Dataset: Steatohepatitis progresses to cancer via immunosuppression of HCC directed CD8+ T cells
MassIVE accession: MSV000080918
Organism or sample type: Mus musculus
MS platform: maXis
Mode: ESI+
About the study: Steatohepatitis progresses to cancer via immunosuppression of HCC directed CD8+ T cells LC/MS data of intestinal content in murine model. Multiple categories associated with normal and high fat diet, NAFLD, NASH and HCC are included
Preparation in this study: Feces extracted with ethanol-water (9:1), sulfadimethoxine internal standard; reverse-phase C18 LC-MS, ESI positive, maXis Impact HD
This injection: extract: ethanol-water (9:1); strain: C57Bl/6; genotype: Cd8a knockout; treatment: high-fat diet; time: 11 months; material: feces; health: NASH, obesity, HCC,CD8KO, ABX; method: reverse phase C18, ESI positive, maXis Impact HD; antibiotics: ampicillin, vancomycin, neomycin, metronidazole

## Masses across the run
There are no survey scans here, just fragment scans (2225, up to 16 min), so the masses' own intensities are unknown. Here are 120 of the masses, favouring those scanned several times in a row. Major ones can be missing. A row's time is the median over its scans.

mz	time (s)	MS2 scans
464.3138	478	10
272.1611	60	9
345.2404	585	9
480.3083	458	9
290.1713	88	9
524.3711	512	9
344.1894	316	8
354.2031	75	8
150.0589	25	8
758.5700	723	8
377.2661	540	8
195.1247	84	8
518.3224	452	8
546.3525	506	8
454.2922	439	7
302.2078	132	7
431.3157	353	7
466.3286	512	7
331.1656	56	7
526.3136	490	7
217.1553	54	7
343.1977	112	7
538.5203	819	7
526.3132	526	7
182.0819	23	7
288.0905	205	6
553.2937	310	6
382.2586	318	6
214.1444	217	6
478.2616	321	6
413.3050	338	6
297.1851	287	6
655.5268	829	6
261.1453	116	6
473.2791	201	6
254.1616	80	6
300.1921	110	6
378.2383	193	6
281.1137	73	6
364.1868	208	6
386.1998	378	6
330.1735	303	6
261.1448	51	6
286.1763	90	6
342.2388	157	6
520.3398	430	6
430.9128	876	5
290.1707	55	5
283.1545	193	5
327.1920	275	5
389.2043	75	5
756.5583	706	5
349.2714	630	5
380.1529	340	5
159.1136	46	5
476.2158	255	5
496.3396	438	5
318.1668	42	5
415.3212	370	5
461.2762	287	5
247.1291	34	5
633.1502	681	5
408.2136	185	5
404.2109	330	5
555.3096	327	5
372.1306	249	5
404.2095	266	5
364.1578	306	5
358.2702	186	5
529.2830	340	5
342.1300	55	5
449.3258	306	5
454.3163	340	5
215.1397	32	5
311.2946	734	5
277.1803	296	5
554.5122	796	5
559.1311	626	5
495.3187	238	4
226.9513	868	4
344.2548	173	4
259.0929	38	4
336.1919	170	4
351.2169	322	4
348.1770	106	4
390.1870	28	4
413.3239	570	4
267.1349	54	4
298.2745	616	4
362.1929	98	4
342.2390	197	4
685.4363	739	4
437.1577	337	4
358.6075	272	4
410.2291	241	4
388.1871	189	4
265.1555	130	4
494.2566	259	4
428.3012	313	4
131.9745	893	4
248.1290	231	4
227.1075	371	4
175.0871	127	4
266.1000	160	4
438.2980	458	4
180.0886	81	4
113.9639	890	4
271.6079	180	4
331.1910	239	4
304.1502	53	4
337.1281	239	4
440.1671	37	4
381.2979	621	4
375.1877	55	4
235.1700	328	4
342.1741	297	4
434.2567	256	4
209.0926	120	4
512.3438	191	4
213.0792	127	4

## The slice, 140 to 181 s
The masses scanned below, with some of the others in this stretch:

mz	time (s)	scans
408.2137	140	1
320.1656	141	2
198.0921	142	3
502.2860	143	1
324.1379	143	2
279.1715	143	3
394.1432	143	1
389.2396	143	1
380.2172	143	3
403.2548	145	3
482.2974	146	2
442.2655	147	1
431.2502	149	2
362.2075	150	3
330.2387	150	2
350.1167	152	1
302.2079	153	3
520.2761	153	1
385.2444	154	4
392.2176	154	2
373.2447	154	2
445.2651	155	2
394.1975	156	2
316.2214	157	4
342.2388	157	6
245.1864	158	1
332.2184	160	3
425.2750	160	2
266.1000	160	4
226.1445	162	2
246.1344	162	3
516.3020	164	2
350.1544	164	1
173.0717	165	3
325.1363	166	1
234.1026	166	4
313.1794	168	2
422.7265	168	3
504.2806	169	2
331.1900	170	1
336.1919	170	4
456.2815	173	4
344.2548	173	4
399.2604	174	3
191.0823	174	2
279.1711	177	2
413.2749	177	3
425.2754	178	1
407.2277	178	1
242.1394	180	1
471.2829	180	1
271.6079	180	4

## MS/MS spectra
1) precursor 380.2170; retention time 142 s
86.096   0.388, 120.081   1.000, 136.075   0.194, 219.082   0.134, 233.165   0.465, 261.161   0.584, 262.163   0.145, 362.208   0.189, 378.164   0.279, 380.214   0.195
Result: Best ion formula, uncertain: C19H30N3O5+. A better scan would help confirm this. Confidence 0.86.
Peak formulas, by exact mass: 380.214 precursor; 362.208 C19H28N3O4+ loss of H2O; 261.161 C15H21N2O2+; 233.165 C14H21N2O+; 219.082 C16H11O+; 136.075 C8H10NO+; 120.081 C8H10N+; 86.096 C5H12N+
Ranked candidates for C19H29N3O5 [M+H]+: Leu-Phe-Thr, CC(C)CC(N)C(=O)NC(Cc1ccccc1)C(=O)NC(C(=O)O)C(C)O: 11%; Ile-Phe-Thr, CCC(C)C(N)C(=O)NC(Cc1ccccc1)C(=O)NC(C(=O)O)C(C)O: 6%; Phe-Ile-Thr, CCC(C)C(NC(=O)C(N)Cc1ccccc1)C(=O)NC(C(=O)O)C(C)O: 6%; Leu-Thr-Phe, CC(C)CC(N)C(=O)NC(C(=O)NC(Cc1ccccc1)C(=O)O)C(C)O: 4%; not listed: 73%

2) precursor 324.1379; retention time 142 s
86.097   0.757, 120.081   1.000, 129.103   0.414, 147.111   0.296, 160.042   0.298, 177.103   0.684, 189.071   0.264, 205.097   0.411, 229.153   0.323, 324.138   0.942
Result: Tentatively CC1(C)SC(CNC(=O)C(N)c2ccccc2)NC1C(=O)O (C15H21N3O3S, [M+H]+). A better scan would help confirm this. Confidence 0.61.
Peak formulas, by exact mass: 324.138 precursor; 205.097 C11H13N2O2+; 189.071 C7H13N2O2S+; 177.103 C10H13N2O+; 160.042 C6H10NO2S+; 147.111 C6H15N2O2+; 129.103 C6H13N2O+; 120.081 C8H10N+; 86.097 C5H12N+
Ranked candidates for C15H21N3O3S [M+H]+: CC1(C)SC(CNC(=O)C(N)c2ccccc2)NC1C(=O)O: 61%; not listed: 39%

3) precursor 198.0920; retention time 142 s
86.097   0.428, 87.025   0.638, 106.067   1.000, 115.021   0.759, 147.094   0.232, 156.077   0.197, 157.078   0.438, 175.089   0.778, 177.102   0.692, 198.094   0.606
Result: Small ions: 86.097 C5H12N+.

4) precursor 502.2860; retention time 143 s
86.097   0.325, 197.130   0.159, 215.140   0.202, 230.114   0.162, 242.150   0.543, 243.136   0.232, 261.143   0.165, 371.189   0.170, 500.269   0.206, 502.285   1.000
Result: Best ion formula, uncertain: C22H40N5O8+. The call may need more than this one scan. Confidence 0.59.
Peak formulas, by exact mass: 502.285 precursor; 371.189 C16H27N4O6+; 261.143 C11H21N2O5+; 242.150 C11H20N3O3+; 230.114 C9H16N3O4+; 215.140 C10H19N2O3+; 197.130 C10H17N2O2+; 86.097 C5H12N+

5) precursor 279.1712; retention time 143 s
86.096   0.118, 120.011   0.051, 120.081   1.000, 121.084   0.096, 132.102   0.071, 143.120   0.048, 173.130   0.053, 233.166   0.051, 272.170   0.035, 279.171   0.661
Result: [M+H]+ of C15H22N2O3; a weak lead is H-Phe-Leu-OH, CC(C)CC(NC(=O)C(N)Cc1ccccc1)C(=O)O or something close to it. Confidence 0.53.
Peak formulas, by exact mass: 279.171 precursor; 233.166 C14H21N2O+ loss of CH2O2; 173.130 C8H17N2O2+; 132.102 C6H14NO2+; 120.081 C8H10N+; 86.096 C5H12N+

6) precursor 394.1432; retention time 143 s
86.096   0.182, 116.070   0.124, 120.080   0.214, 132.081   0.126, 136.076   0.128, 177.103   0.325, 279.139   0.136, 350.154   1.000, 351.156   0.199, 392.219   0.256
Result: Tentative formulas, best first: C18H24N3O5S+, score 0.09. Losses from the precursor: CO2 to 350.154. Small ions: 116.070 C5H10NO2+, 86.096 C5H12N+.

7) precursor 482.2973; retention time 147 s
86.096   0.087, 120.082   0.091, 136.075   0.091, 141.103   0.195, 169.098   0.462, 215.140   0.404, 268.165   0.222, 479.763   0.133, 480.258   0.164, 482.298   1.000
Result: Best ion formula, uncertain: C23H40N5O6+. Confidence 0.51.
Peak formulas, by exact mass: 482.298 precursor; 268.165 C13H22N3O3+; 215.140 C10H19N2O3+; 169.098 C8H13N2O2+; 141.103 C7H13N2O+; 136.075 C8H10NO+; 120.082 C8H10N+; 86.096 C5H12N+

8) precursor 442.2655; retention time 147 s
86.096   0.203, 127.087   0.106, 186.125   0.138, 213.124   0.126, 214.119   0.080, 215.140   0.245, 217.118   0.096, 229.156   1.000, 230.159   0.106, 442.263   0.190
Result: Ion C20H36N5O6+, likely [M+H]+ of C20H35N5O6; structure open. Confidence 0.87.
Peak formulas, by exact mass: 442.263 precursor; 229.156 C11H21N2O3+; 217.118 C9H17N2O4+; 215.140 C10H19N2O3+; 214.119 C9H16N3O3+; 213.124 C10H17N2O3+; 127.087 C6H11N2O+; 86.096 C5H12N+
Ranked candidates for C20H35N5O6 [M+H]+: CCC(C)C(NC(=O)C1CCCN1C(=O)C(NC(=O)C(N)CC(N)=O)C(C)C)C(=O)O (in silico): 7%; CC(C)CC(NC(=O)C1CCCN1C(=O)C(NC(=O)C(N)CC(N)=O)C(C)C)C(=O)O (in silico): 5%; not listed: 88%

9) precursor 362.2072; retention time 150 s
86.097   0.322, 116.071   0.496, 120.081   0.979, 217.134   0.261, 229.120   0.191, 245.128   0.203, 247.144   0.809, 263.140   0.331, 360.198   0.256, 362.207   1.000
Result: [M+H]+ of C19H27N3O4; a weak lead is Val-Phe-Pro, CC(C)C(N)C(=O)NC(Cc1ccccc1)C(=O)N1CCCC1C(=O)O or something close to it. Confidence 0.51. Likely class: Carboxylic acids and derivatives.
Peak formulas, by exact mass: 362.207 precursor; 263.140 C14H19N2O3+ loss of C5H9NO; 247.144 C14H19N2O2+; 245.128 C14H17N2O2+; 217.134 C13H17N2O+; 120.081 C8H10N+; 116.071 C5H10NO2+; 86.097 C5H12N+

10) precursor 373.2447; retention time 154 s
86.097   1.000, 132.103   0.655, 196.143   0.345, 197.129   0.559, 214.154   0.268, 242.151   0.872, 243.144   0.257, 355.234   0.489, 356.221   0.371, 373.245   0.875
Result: Ion C17H33N4O5+, likely [M+H]+ of C17H32N4O5; structure open. Confidence 0.96.
Peak formulas, by exact mass: 373.245 precursor; 356.221 C17H30N3O5+ loss of NH3; 355.234 C17H31N4O4+ loss of H2O; 243.144 C10H19N4O3+; 242.151 C11H20N3O3+; 214.154 C10H20N3O2+; 197.129 C10H17N2O2+; 196.143 C10H18N3O+; 132.103 C6H14NO2+; 86.097 C5H12N+

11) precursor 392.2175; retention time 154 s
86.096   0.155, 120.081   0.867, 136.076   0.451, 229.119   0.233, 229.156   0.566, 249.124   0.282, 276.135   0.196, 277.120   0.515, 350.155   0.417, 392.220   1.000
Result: Ion C20H30N3O5+, likely [M+H]+ of C20H29N3O5; structure open. A better scan would help confirm this. Confidence 0.74.
Peak formulas, by exact mass: 392.220 precursor; 249.124 C13H17N2O3+; 229.156 C11H21N2O3+; 229.119 C10H17N2O4+; 136.076 C8H10NO+; 120.081 C8H10N+; 86.096 C5H12N+
Ranked candidates for C20H29N3O5 [M+H]+: Tyr-Pro-Ile, CCC(C)C(NC(=O)C1CCCN1C(=O)C(N)Cc1ccc(O)cc1)C(=O)O: 17%; Tyr-Pro-Leu, CC(C)CC(NC(=O)C1CCCN1C(=O)C(N)Cc1ccc(O)cc1)C(=O)O: 5%; Leu-Tyr-Pro, CC(C)CC(N)C(=O)NC(Cc1ccc(O)cc1)C(=O)N1CCCC1C(=O)O: 4%; Tyr-Leu-Pro, CC(C)CC(NC(=O)C(N)Cc1ccc(O)cc1)C(=O)N1CCCC1C(=O)O: 3%; Ile-Tyr-Pro, CCC(C)C(N)C(=O)NC(Cc1ccc(O)cc1)C(=O)N1CCCC1C(=O)O: 3%; not listed: 68%

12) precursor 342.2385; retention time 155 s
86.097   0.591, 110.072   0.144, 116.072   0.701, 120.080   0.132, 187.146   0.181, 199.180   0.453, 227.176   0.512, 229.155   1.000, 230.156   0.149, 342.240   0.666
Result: [M+H]+ of C17H31N3O4; a weak lead is Ile-Leu-Pro, CCC(C)C(N)C(=O)NC(CC(C)C)C(=O)N1CCCC1C(=O)O or something close to it. Confidence 0.50.
Peak formulas, by exact mass: 342.240 precursor; 229.155 C11H21N2O3+; 227.176 C12H23N2O2+; 199.180 C11H23N2O+; 187.146 C9H19N2O2+; 120.080 C8H10N+; 116.072 C5H10NO2+; 110.072 C5H8N3+; 86.097 C5H12N+

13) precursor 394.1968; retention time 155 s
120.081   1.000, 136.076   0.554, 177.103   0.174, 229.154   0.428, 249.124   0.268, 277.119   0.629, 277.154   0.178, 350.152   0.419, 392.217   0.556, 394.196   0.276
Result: Best ion formula, uncertain: C19H28N3O6+. Confidence 0.59.
Peak formulas, by exact mass: 394.196 precursor; 277.154 C15H21N2O3+; 277.119 C14H17N2O4+; 249.124 C13H17N2O3+; 229.154 C11H21N2O3+; 177.103 C10H13N2O+; 136.076 C8H10NO+; 120.081 C8H10N+
Ranked candidates for C19H27N3O6 [M+H]+: Phe-Glu-Val, CC(C)C(NC(=O)C(CCC(=O)O)NC(=O)C(N)Cc1ccccc1)C(=O)O: 19%; Glu-Phe-Val, CC(C)C(NC(=O)C(Cc1ccccc1)NC(=O)C(N)CCC(=O)O)C(=O)O: 6%; not listed: 75%

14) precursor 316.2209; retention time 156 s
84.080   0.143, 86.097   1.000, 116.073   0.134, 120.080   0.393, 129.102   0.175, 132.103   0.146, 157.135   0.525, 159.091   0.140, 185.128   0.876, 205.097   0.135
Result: Tentative formulas, best first: C15H30N3O4+, score 0.08. Small ions: 132.103 C6H14NO2+, 86.097 C5H12N+, 84.080 C5H10N+.

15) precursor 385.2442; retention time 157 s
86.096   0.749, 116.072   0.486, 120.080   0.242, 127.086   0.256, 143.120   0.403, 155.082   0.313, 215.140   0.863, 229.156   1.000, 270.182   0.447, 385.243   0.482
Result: Ion C18H33N4O5+, likely [M+H]+ of C18H32N4O5; structure open. Confidence 0.87.
Peak formulas, by exact mass: 385.243 precursor; 270.182 C13H24N3O3+; 229.156 C11H21N2O3+; 215.140 C10H19N2O3+; 155.082 C7H11N2O2+; 127.086 C6H11N2O+; 120.080 C8H10N+; 116.072 C5H10NO2+; 86.096 C5H12N+

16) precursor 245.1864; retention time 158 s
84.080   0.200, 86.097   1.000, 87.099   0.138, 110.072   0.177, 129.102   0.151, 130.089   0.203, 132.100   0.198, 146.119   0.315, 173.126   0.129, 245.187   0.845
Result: Ion C12H25N2O3+, likely [M+H]+ of C12H24N2O3; structure open. Confidence 0.82.
Peak formulas, by exact mass: 245.187 precursor; 146.119 C7H16NO2+ loss of C5H9NO; 129.102 C6H13N2O+; 86.097 C5H12N+; 84.080 C5H10N+

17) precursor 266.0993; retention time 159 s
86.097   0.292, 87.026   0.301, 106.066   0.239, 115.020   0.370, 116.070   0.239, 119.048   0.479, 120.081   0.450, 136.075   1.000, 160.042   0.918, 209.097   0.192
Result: Best ion formula, uncertain: C11H17NNaO5+. This ion alone may not settle the call. Confidence 0.71.
Peak formulas, by exact mass: 136.075 C8H10NO+; 120.081 C8H10N+; 116.070 C5H10NO2+; 106.066 C7H8N+; 86.097 C5H12N+

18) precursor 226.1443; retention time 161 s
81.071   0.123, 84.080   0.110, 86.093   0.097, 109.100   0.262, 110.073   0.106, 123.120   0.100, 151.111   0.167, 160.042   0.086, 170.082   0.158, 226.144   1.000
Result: Best ion formula, uncertain: C12H20NO3+. Confidence 0.84.
Peak formulas, by exact mass: 226.144 precursor; 170.082 C8H12NO3+ loss of C4H8; 151.111 C10H15O+ loss of C2H5NO2; 109.100 C8H13+; 84.080 C5H10N+; 81.071 C6H9+

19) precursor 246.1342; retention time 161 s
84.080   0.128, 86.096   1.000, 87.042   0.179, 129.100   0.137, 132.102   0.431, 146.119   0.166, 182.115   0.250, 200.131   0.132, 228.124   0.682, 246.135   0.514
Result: Ion C11H20NO5+, likely [M+H]+ of C11H19NO5; structure open. Confidence 0.94.
Peak formulas, by exact mass: 246.135 precursor; 228.124 C11H18NO4+ loss of H2O; 182.115 C10H16NO2+ loss of CH2O2 + H2O; 132.102 C6H14NO2+; 86.096 C5H12N+; 84.080 C5H10N+
Ranked candidates for C11H19NO5 [M+H]+: 2-(4-carboxybutanoylamino)-3-methylpentanoic acid, CCC(C)C(NC(=O)CCCC(=O)O)C(=O)O: 10%; 2-(4-carboxybutanoylamino)-4-methylpentanoic acid, CC(C)CC(NC(=O)CCCC(=O)O)C(=O)O: 6%; not listed: 84%

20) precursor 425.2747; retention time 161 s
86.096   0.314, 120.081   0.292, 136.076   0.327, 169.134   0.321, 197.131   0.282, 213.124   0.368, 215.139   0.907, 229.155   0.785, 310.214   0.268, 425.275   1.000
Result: Ion C21H37N4O5+, likely [M+H]+ of C21H36N4O5; structure open. A better scan would help confirm this. Confidence 0.71.
Peak formulas, by exact mass: 425.275 precursor; 310.214 C16H28N3O3+; 229.155 C11H21N2O3+; 215.139 C10H19N2O3+; 213.124 C10H17N2O3+; 197.131 C15H17+; 169.134 C9H17N2O+; 136.076 C8H10NO+; 120.081 C8H10N+; 86.096 C5H12N+

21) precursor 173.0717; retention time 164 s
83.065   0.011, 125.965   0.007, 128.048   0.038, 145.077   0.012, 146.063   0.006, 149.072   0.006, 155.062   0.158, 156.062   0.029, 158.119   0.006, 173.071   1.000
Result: Ion C10H9N2O+, likely [M+H]+ of C10H8N2O; structure open. Confidence 0.97.
Peak formulas, by exact mass: 173.071 precursor; 155.062 C10H7N2+ loss of H2O; 145.077 C9H9N2+ loss of CO; 128.048 C9H6N+ loss of CH3NO

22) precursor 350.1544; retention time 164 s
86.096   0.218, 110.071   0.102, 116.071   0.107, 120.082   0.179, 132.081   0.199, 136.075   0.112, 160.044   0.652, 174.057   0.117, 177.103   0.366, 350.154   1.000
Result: Tentative formulas, best first: C17H24N3O3S+, score 0.50. If right, neutral C17H23N3O3S, [M+H]+. Assuming C17H24N3O3S+: fragments: 177.103 C10H13N2O+, 174.057 C7H12NO2S+, 160.044 C6H10NO2S+, 136.075 C8H10NO+, 132.081 C9H10N+, 120.082 C8H10N+, 116.071 C5H10NO2+, 110.071 C5H8N3+, 86.096 C5H12N+.

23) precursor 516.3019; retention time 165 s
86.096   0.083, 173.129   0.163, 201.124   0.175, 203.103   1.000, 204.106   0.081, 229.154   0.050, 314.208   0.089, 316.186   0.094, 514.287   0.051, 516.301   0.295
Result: Ion C23H42N5O8+, likely [M+H]+ of C23H41N5O8; structure open. Confidence 0.98.
Peak formulas, by exact mass: 516.301 precursor; 316.186 C14H26N3O5+; 229.154 C11H21N2O3+; 203.103 C8H15N2O4+; 201.124 C9H17N2O3+; 173.129 C8H17N2O2+; 86.096 C5H12N+

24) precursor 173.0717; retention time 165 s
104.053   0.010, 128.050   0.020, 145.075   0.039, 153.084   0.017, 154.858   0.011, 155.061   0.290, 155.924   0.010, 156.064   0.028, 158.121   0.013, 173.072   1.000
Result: Tentative formulas, best first: C10H9N2O+, score 0.88. If right, neutral C10H8N2O, [M+H]+. Assuming C10H9N2O+: fragments: 155.061 C10H7N2+, 145.075 C9H9N2+, 128.050 C9H6N+. Losses from the precursor: H2O to 155.061.

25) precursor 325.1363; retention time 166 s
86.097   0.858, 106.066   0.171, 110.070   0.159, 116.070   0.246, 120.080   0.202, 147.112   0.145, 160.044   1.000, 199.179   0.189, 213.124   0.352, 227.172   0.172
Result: Small ions: 116.070 C5H10NO2+, 86.097 C5H12N+.

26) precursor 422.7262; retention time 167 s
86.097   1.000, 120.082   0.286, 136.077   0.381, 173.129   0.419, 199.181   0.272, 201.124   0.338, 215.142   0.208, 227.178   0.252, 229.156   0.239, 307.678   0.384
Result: Small ions: 86.097 C5H12N+.

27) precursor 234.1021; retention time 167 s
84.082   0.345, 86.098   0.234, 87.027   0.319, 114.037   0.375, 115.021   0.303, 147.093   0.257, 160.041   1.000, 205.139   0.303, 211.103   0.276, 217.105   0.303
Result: Small ions: 86.098 C5H12N+, 84.082 C5H10N+.

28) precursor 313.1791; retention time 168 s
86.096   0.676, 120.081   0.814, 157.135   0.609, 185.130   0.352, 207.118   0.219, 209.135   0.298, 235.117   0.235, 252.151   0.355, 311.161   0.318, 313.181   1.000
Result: Small ions: 157.135 C8H17N2O+, 120.081 C8H10N+, 86.096 C5H12N+.

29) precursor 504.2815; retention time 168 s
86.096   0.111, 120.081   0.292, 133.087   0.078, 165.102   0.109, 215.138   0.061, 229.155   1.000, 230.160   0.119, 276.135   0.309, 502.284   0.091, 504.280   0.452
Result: Ion C25H38N5O6+, likely [M+H]+ of C25H37N5O6; structure open. Confidence 0.94.
Peak formulas, by exact mass: 504.280 precursor; 229.155 C11H21N2O3+; 215.138 C10H19N2O3+; 165.102 C9H13N2O+; 120.081 C8H10N+; 86.096 C5H12N+

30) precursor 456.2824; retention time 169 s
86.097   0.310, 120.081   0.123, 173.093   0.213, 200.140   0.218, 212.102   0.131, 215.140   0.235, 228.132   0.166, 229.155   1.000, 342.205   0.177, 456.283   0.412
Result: Ion C21H38N5O6+, likely [M+H]+ of C21H37N5O6; structure open. Confidence 0.92.
Peak formulas, by exact mass: 456.283 precursor; 229.155 C11H21N2O3+; 215.140 C10H19N2O3+; 212.102 C9H14N3O3+; 200.140 C9H18N3O2+; 173.093 C7H13N2O3+; 120.081 C8H10N+; 86.097 C5H12N+

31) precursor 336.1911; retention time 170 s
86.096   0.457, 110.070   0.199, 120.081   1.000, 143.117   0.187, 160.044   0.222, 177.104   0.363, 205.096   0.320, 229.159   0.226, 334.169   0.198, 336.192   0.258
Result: Best ion formula, uncertain: C17H26N3O4+. Confidence 0.59.
Peak formulas, by exact mass: 336.192 precursor; 229.159 C16H21O+; 205.096 C11H13N2O2+; 177.104 C10H13N2O+; 143.117 C7H15N2O+; 120.081 C8H10N+; 110.070 C5H8N3+; 86.096 C5H12N+
Ranked candidates for C17H25N3O4 [M+H]+: Phe-Gly-Leu, CC(C)CC(NC(=O)CNC(=O)C(N)Cc1ccccc1)C(=O)O: 20%; Leu-Gly-Phe, CC(C)CC(N)C(=O)NCC(=O)NC(Cc1ccccc1)C(=O)O: 8%; Gly-Leu-Phe, CC(C)CC(NC(=O)CN)C(=O)NC(Cc1ccccc1)C(=O)O: 6%; Gly-Phe-Leu, CC(C)CC(NC(=O)C(Cc1ccccc1)NC(=O)CN)C(=O)O: 4%; Ile-Gly-Phe, CCC(C)C(N)C(=O)NCC(=O)NC(Cc1ccccc1)C(=O)O: 3%; not listed: 59%

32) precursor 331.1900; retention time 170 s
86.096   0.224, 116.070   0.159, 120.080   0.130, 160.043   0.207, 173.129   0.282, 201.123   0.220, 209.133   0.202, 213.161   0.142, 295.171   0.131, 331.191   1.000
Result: Losses from the precursor: 2 H2O to 295.171. Small ions: 116.070 C5H10NO2+, 86.096 C5H12N+.

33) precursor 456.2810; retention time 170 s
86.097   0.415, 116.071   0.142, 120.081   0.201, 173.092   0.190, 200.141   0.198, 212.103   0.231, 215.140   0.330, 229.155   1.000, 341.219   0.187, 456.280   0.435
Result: Ion C21H38N5O6+, likely [M+H]+ of C21H37N5O6; structure open. Confidence 0.91.
Peak formulas, by exact mass: 456.280 precursor; 341.219 C16H29N4O4+; 229.155 C11H21N2O3+; 215.140 C10H19N2O3+; 212.103 C9H14N3O3+; 173.092 C7H13N2O3+; 120.081 C8H10N+; 116.071 C5H10NO2+; 86.097 C5H12N+

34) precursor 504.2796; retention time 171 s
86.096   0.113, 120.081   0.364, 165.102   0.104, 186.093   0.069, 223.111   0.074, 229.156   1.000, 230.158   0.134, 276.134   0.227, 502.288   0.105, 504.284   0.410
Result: Ion C25H38N5O6+, likely [M+H]+ of C25H37N5O6; structure open. Confidence 0.96.
Peak formulas, by exact mass: 504.284 precursor; 276.134 C14H18N3O3+; 229.156 C11H21N2O3+; 223.111 C16H15O+; 186.093 C12H12NO+; 165.102 C9H13N2O+; 120.081 C8H10N+; 86.096 C5H12N+

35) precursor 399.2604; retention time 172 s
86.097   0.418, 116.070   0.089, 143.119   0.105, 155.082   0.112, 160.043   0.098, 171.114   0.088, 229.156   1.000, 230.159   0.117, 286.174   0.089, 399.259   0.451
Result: Ion C19H35N4O5+, likely [M+H]+ of C19H34N4O5; structure open. Confidence 0.90.
Peak formulas, by exact mass: 399.259 precursor; 286.174 C13H24N3O4+; 229.156 C11H21N2O3+; 171.114 C8H15N2O2+; 155.082 C7H11N2O2+; 143.119 C7H15N2O+; 116.070 C5H10NO2+; 86.097 C5H12N+

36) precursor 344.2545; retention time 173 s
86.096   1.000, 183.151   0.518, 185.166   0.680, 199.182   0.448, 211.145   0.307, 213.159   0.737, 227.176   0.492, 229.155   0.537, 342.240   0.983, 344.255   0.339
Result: Ion C17H34N3O4+, likely [M+H]+ of C17H33N3O4; structure open. Confidence 0.99.
Peak formulas, by exact mass: 344.255 precursor; 229.155 C11H21N2O3+; 227.176 C12H23N2O2+; 213.159 C11H21N2O2+; 211.145 C11H19N2O2+; 199.182 C11H23N2O+; 185.166 C10H21N2O+; 86.096 C5H12N+

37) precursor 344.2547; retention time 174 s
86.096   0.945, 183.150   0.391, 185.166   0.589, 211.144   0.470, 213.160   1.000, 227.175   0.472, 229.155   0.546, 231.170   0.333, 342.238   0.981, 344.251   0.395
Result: Ion C17H34N3O4+, likely [M+H]+ of C17H33N3O4; structure open. Confidence 0.98.
Peak formulas, by exact mass: 344.251 precursor; 231.170 C11H23N2O3+; 229.155 C11H21N2O3+; 227.175 C12H23N2O2+; 213.160 C11H21N2O2+; 211.144 C11H19N2O2+; 185.166 C10H21N2O+; 183.150 C10H19N2O+; 86.096 C5H12N+

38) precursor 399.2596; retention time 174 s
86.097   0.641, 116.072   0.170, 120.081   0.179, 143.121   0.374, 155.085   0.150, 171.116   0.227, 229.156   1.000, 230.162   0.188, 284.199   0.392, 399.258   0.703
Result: Ion C19H35N4O5+, likely [M+H]+ of C19H34N4O5; structure open. Confidence 0.93.
Peak formulas, by exact mass: 399.258 precursor; 284.199 C14H26N3O3+; 171.116 C13H15+; 155.085 C12H11+; 120.081 C8H10N+; 116.072 C5H10NO2+; 86.097 C5H12N+

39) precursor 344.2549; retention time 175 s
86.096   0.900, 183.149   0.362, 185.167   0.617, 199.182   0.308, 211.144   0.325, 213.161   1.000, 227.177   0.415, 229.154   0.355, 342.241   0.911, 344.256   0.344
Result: Ion C17H34N3O4+, likely [M+H]+ of C17H33N3O4; structure open. Confidence 0.97.
Peak formulas, by exact mass: 344.256 precursor; 229.154 C11H21N2O3+; 227.177 C12H23N2O2+; 213.161 C11H21N2O2+; 211.144 C11H19N2O2+; 199.182 C11H23N2O+; 185.167 C10H21N2O+; 183.149 C10H19N2O+; 86.096 C5H12N+

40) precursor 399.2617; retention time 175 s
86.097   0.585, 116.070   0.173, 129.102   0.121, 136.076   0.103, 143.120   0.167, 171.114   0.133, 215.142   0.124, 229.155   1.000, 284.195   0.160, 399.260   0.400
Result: Ion C19H35N4O5+, likely [M+H]+ of C19H34N4O5; structure open. Confidence 0.91.
Peak formulas, by exact mass: 399.260 precursor; 284.195 C14H26N3O3+; 229.155 C11H21N2O3+; 215.142 C15H19O+; 171.114 C8H15N2O2+; 136.076 C8H10NO+; 129.102 C6H13N2O+; 116.070 C5H10NO2+; 86.097 C5H12N+

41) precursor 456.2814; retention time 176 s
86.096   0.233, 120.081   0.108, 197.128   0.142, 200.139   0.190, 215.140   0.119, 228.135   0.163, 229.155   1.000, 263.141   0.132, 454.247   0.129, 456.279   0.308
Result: Ion C21H38N5O6+, likely [M+H]+ of C21H37N5O6; structure open. Confidence 0.96.
Peak formulas, by exact mass: 456.279 precursor; 229.155 C11H21N2O3+; 228.135 C10H18N3O3+; 215.140 C10H19N2O3+; 200.139 C9H18N3O2+; 197.128 C10H17N2O2+; 120.081 C8H10N+; 86.096 C5H12N+

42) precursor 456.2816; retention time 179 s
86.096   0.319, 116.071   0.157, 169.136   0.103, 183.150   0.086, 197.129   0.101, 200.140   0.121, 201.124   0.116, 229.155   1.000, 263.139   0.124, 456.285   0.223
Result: Ion C21H38N5O6+, likely [M+H]+ of C21H37N5O6; structure open. Confidence 0.95.
Peak formulas, by exact mass: 456.285 precursor; 263.139 C14H19N2O3+; 229.155 C11H21N2O3+; 201.124 C9H17N2O3+; 200.140 C9H18N3O2+; 197.129 C10H17N2O2+; 183.150 C10H19N2O+; 116.071 C5H10NO2+; 86.096 C5H12N+

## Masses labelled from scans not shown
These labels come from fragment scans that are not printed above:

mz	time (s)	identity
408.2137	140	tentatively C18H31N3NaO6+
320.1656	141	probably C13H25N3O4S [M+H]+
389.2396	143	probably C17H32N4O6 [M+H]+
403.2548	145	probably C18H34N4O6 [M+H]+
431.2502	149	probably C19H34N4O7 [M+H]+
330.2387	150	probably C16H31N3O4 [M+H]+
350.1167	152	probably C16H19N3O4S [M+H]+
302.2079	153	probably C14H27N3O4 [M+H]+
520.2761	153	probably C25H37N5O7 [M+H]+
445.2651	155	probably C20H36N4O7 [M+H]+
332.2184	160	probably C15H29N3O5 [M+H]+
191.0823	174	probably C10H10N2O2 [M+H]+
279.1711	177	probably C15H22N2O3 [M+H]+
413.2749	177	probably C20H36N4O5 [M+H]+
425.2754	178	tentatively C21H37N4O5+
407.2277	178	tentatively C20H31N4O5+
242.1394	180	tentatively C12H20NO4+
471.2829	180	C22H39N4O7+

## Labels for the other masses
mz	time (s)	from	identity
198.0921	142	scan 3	no label
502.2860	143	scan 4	tentatively C22H40N5O8+
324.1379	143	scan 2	tentatively CC1(C)SC(CNC(=O)C(N)c2ccccc2)NC1C(=O)O, C15H21N3O3S [M+H]+
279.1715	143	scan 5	tentatively H-Phe-Leu-OH or an isomer, C15H22N2O3 [M+H]+
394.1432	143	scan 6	no label
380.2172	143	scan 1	tentatively C19H30N3O5+
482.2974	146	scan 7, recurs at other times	tentatively C23H40N5O6+ (perhaps background, or a peak's tail)
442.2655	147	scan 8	probably C20H35N5O6 [M+H]+
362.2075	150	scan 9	tentatively Val-Phe-Pro or an isomer, C19H27N3O4 [M+H]+
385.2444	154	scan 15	probably C18H32N4O5 [M+H]+
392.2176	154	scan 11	probably C20H29N3O5 [M+H]+
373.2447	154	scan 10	probably C17H32N4O5 [M+H]+
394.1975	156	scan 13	tentatively C19H28N3O6+
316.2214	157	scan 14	no label
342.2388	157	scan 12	tentatively Ile-Leu-Pro or an isomer, C17H31N3O4 [M+H]+
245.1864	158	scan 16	probably C12H24N2O3 [M+H]+
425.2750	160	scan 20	probably C21H36N4O5 [M+H]+
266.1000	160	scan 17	tentatively C11H17NNaO5+
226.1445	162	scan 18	tentatively C12H20NO3+
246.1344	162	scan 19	probably C11H19NO5 [M+H]+
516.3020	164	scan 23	probably C23H41N5O8 [M+H]+
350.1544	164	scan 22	no label
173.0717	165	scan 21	probably C10H8N2O [M+H]+
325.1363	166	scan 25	no label
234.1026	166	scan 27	no label
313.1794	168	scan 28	no label
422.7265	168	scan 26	no label
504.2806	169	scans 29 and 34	probably C25H37N5O6 [M+H]+
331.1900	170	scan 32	no label
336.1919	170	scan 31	tentatively C17H26N3O4+
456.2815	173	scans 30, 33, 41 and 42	probably C21H37N5O6 [M+H]+
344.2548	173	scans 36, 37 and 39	probably C17H33N3O4 [M+H]+
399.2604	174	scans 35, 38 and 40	probably C19H34N4O5 [M+H]+
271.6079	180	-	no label